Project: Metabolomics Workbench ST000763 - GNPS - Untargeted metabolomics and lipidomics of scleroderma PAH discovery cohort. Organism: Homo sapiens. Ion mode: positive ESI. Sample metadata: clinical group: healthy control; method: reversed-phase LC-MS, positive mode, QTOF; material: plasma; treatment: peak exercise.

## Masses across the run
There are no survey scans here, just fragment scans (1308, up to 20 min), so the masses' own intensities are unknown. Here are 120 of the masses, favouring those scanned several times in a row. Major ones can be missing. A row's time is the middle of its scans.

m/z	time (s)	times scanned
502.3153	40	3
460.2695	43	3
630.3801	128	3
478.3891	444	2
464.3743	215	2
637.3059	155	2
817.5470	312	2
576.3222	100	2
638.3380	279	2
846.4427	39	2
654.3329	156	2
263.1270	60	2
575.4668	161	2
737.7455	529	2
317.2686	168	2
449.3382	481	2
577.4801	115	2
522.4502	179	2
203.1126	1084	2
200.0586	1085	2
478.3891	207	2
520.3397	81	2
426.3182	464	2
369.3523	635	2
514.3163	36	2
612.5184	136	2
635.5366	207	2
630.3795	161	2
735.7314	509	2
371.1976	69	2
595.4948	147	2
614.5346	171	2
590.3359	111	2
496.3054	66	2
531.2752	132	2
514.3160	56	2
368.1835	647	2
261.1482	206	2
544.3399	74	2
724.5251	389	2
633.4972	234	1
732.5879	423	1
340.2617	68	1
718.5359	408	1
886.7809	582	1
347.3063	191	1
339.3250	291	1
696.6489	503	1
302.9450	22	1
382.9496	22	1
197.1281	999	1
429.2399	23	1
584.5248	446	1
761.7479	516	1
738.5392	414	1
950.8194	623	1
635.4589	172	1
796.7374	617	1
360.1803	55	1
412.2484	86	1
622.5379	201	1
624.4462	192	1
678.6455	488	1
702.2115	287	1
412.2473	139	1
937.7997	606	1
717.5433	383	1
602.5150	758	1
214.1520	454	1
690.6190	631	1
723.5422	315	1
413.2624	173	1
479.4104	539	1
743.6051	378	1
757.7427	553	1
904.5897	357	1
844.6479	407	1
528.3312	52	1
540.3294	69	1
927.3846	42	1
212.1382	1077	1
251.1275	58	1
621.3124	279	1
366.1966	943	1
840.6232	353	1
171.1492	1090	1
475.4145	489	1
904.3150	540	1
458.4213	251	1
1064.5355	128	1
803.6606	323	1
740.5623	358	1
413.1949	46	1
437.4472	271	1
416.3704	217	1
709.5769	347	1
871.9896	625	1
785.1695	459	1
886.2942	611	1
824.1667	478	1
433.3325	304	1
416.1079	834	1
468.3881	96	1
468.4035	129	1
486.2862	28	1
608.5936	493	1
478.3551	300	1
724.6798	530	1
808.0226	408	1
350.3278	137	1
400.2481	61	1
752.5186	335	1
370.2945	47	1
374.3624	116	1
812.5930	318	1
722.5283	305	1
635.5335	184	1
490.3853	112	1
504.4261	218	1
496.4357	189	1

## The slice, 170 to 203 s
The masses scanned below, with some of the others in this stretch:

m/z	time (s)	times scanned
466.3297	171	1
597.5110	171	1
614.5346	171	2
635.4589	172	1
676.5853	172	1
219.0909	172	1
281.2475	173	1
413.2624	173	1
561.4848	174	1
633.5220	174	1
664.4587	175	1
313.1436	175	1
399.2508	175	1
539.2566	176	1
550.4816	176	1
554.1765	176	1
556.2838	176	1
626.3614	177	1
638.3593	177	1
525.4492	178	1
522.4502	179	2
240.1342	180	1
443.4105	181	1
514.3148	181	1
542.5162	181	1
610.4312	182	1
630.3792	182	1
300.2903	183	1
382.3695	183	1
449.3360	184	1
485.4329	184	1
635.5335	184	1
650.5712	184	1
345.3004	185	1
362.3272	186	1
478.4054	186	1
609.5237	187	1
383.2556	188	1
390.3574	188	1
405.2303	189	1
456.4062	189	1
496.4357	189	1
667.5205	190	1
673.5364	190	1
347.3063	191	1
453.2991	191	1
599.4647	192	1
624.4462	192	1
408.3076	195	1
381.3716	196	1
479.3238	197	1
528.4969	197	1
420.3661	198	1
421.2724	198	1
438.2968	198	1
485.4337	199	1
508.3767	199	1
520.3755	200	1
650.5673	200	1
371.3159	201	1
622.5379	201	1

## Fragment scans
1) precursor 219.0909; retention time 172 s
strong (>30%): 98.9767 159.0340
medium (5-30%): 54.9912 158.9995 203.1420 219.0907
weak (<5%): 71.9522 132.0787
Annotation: Likely metal adduct ion. Confidence 0.71.

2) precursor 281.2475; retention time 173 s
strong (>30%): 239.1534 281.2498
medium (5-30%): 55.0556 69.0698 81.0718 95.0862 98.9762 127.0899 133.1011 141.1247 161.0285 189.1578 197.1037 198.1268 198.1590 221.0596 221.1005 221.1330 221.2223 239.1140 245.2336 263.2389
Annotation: Ion formula probably C18H33O2+. May be an in-source fragment.

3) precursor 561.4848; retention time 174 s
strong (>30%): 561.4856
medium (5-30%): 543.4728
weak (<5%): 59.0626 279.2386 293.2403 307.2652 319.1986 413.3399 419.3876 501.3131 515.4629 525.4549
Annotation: Tentative formulas, best first: C31H65N2O6+, score 0.34.

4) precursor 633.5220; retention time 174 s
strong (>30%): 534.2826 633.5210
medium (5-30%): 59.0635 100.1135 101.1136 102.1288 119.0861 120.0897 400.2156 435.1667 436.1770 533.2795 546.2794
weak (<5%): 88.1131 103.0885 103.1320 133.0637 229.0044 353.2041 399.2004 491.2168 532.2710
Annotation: By mass alone: 119.0861 C9H11+, 102.1288 C6H16N+, 88.1131 C5H14N+.

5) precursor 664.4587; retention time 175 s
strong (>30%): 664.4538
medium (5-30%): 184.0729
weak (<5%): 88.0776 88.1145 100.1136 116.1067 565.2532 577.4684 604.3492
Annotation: Ion formula probably C34H67NO9P+. This scan alone may not settle the call. Confidence 0.69.
Peaks: 664.4538 = C34H67NO9P+ precursor | 184.0729 = C5H15NO4P+ | 116.1067 = C6H14NO+

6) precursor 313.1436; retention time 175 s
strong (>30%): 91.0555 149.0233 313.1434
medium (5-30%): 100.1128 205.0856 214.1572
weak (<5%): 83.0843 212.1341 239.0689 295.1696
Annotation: [M+H]+ of C19H20O4; probably Benzyl butyl phthalate, CCCCOC(=O)c1ccccc1C(=O)OCc1ccccc1 or a near isomer. Confidence 0.80. Class: Benzene and substituted derivatives. This scan alone may not settle the call.
Peaks: 313.1434 = C19H21O4+ precursor | 205.0856 = C12H13O3+ loss of C7H8O | 149.0233 = C8H5O3+ loss of C11H16O

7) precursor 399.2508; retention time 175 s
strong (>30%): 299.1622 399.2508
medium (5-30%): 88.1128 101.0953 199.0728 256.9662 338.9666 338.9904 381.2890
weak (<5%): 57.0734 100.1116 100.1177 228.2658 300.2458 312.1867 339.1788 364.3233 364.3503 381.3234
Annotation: [M+H]+ of C18H39O7P; best candidate, uncertain: Tri(butoxyethyl)phosphate, CCCCOCCOP(=O)(OCCOCCCC)OCCOCCCC. Confidence 0.54. Class: Organic phosphoric acids and derivatives. This scan alone may not settle the call.
Possible structures for C18H39O7P [M+H]+ (probability): Tri(butoxyethyl)phosphate, CCCCOCCOP(=O)(OCCOCCCC)OCCOCCCC, p=66% | tris[1-(2-methylpropoxy)ethyl] phosphate, CC(C)COC(C)OP(=O)(OC(C)OCC(C)C)OC(C)OCC(C)C, p=3% | something else, p=31%
Peaks: 399.2508 = C18H40O7P+ precursor | 299.1622 = C12H28O6P+ loss of C6H12O | 199.0728 = C6H16O5P+

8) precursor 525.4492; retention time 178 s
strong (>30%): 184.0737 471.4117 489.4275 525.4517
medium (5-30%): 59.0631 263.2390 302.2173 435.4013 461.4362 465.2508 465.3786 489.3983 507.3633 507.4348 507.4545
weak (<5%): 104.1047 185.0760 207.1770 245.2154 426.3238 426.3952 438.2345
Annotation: Losses from the precursor: 2 H2O to 489.4275, CH2O2 + H2O to 461.4362.

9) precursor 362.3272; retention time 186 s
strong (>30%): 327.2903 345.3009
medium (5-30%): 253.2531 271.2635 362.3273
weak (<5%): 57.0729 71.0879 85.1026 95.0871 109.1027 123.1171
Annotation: Likely the lipid MG 17:0 (C20H40O4, [M+NH4]+). Confidence 0.83.
Peaks: 362.3273 = C20H44NO4+ precursor | 345.3009 = C20H41O4+ loss of NH3 | 327.2903 = C20H39O3+ loss of H2O + NH3 | 271.2635 = C17H35O2+ loss of C3H9NO2 | 253.2531 = C17H33O+

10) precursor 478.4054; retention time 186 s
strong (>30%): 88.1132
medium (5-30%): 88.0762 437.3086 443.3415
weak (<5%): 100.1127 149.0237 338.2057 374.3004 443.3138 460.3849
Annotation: Tentative formulas, best first: C33H52NO+, score 0.64. The first would be C33H51NO as [M+H]+. Assuming C33H52NO+: assigned ions: 88.1132 C5H14N+, 88.0762 C4H10NO+.

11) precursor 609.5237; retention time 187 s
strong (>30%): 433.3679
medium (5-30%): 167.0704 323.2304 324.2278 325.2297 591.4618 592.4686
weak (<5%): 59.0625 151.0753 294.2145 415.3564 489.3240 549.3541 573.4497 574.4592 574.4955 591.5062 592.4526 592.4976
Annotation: Tentative formulas, best first: C36H69N2O5+, score 0.17.

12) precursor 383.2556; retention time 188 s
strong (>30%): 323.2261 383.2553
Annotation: Appears at about the same time as scan 9, and the two masses fit one molecule, C20H40O4, as [M+NH4]+ there and [M+K]+ here. So this ion is probably C20H40KO4+.

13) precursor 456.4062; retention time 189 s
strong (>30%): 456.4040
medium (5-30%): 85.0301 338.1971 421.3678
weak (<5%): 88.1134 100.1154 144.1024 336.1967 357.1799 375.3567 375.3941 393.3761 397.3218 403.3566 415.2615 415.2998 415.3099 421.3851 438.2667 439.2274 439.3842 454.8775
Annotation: Ion formula C27H54NO4+; adduct and structure open. This scan alone may not settle the call.

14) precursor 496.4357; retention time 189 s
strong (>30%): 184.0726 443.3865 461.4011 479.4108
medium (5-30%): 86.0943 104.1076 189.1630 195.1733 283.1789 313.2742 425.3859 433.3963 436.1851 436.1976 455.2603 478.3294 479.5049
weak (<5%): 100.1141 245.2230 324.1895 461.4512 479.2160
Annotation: Losses from the precursor: NH3 to 479.4108, H2O + NH3 to 461.4011. By mass alone: 104.1076 C5H14NO+.

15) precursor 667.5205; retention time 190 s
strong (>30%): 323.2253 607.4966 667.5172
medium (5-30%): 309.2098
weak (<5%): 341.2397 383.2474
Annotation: Tentative formulas, best first: C36H77O6P2+, score 0.09.

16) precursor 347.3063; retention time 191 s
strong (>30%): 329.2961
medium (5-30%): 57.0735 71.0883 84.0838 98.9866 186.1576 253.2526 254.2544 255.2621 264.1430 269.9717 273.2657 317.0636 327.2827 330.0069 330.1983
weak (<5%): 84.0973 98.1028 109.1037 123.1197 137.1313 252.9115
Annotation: Ion formula probably C20H44O2P+. This scan alone may not settle the call. Confidence 0.69.
Possible structures for C20H43O2P [M+H]+ (probability): didecylphosphinic acid, CCCCCCCCCCP(=O)(O)CCCCCCCCCC, p=24% | something else, p=76%

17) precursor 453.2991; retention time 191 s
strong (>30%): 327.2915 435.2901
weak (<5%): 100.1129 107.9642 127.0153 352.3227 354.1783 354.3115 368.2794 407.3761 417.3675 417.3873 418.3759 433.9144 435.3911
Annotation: C22H46O7P+; most likely C22H45O7P as [M+H]+. No structure assigned. Confidence 0.81.
Possible structures for C22H45O7P [M+H]+ (probability): CCCCCCCCCCCCCCCCC(=O)OCC(O)COP(=O)(OC)OC (in silico), p=15% | something else, p=85%
Peaks: 435.2901 = C22H44O6P+ loss of H2O | 327.2915 = C20H39O3+ loss of C2H7O4P

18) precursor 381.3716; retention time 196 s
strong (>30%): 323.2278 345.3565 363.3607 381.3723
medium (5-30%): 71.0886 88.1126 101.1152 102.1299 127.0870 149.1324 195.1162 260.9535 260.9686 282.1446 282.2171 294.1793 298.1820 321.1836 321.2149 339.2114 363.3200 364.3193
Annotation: Losses from the precursor: H2O to 363.3607. By mass alone: 149.1324 C11H17+, 88.1126 C5H14N+.

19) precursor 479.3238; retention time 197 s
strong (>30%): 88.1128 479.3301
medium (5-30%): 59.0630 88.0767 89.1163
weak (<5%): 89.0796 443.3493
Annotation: By mass alone: 88.1128 C5H14N+, 88.0767 C4H10NO+.

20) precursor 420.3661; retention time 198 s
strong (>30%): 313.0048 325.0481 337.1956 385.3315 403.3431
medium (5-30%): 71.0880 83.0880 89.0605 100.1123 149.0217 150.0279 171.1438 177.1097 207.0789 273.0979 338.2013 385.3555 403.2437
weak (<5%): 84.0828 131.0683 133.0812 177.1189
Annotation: Losses from the precursor: H2O + NH3 to 385.3315. By mass alone: 100.1123 C6H14N+, 89.0605 C4H9O2+. Often a marker: 89.0605 (polyethylene glycol unit); isomers are possible.

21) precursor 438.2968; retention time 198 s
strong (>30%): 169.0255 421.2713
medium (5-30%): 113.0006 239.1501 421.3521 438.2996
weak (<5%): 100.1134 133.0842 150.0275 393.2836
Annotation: Tentative formulas, best first: C21H45NO6P+, score 0.64. Assuming C21H45NO6P+: peaks explained: 421.2713 C21H42O6P+, 169.0255 C4H10O5P+, 113.0006 CH6O4P+. Losses from the precursor: NH3 to 421.2713.

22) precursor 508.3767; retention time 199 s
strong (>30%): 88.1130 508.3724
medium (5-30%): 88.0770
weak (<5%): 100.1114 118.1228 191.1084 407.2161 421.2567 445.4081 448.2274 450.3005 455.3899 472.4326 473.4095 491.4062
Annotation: Tentative formulas, best first: C26H55NO6P+, score 0.31; C33H50NO3+, score 0.10. By mass alone: 100.1114 C6H14N+, 88.1130 C5H14N+.

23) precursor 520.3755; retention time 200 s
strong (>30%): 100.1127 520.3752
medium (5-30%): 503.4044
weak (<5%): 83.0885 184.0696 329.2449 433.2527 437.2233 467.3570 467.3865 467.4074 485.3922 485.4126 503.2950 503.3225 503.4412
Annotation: Ion formula probably C27H55NO6P+. This scan alone may not settle the call. Confidence 0.76.
Peaks: 520.3752 = C27H55NO6P+ precursor | 100.1127 = C6H14N+

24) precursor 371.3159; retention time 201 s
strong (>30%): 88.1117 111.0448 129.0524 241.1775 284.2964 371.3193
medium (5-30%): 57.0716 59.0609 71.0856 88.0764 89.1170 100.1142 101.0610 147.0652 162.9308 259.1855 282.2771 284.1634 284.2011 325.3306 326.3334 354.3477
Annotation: By mass alone: 111.0448 C6H7O2+, 88.1117 C5H14N+, 88.0764 C4H10NO+, 71.0856 C5H11+, 59.0609 C2H7N2+.

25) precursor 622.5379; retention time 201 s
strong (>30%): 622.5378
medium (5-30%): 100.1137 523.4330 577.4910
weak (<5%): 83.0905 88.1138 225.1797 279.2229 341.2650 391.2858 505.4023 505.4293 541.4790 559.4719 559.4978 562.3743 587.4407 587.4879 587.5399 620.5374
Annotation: Ion formula probably C38H72NO5+. This scan alone may not settle the call.

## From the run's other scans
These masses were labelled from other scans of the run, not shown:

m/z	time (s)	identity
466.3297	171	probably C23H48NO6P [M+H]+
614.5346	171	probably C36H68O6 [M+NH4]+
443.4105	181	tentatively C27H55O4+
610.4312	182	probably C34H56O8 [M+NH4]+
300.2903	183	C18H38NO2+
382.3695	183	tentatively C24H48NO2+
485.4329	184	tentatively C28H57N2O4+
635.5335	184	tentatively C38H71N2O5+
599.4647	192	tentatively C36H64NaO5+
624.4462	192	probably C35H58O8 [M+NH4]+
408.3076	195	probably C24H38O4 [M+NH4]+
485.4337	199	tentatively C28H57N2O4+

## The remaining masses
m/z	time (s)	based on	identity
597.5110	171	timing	probably [M+H]+ of the molecule that gives 614.5346 (C36H68O6)
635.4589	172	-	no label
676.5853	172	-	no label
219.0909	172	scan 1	probably a metal adduct ion
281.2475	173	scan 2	tentatively C18H33O2+
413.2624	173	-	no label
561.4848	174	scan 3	no label
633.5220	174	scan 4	no label
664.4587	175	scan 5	tentatively C34H67NO9P+
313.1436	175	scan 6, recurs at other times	likely Benzyl butyl phthalate or an isomer, C19H20O4 [M+H]+, usually a lab contaminant (perhaps background, or a peak's tail)
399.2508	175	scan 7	tentatively Tri(butoxyethyl)phosphate, C18H39O7P [M+H]+, usually a lab contaminant
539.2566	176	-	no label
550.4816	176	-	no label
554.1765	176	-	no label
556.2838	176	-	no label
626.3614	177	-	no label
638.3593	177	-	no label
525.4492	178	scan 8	no label
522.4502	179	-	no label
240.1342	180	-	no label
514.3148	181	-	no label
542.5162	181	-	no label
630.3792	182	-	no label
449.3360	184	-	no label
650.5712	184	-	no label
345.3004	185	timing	probably [M+H]+ of the molecule that gives 362.3272 (likely MG 17:0)
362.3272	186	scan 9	likely MG 17:0, C20H40O4 [M+NH4]+
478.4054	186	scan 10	no label
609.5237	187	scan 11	no label
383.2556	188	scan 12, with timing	probably [M+K]+ of the molecule that gives 362.3272 (likely MG 17:0)
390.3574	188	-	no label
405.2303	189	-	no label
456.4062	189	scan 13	probably C27H54NO4+
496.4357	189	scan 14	no label
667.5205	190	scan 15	no label
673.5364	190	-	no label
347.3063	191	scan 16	tentatively C20H44O2P+
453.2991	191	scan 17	probably C22H45O7P [M+H]+
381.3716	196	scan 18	no label
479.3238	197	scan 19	no label
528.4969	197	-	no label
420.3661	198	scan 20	no label
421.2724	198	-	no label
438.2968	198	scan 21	no label
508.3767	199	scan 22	no label
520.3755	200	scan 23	tentatively C27H55NO6P+
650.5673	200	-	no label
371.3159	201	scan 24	no label
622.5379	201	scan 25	tentatively C38H72NO5+

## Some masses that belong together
- At 171 s, 2 masses probably come from one molecule, C36H68O6: 614.5346 [M+NH4]+ and 597.5110 [M+H]+.
- At 186 s, 3 masses probably come from one molecule, likely MG 17:0 (C20H40O4): 362.3272 [M+NH4]+, 345.3004 [M+H]+ and 383.2556 [M+K]+.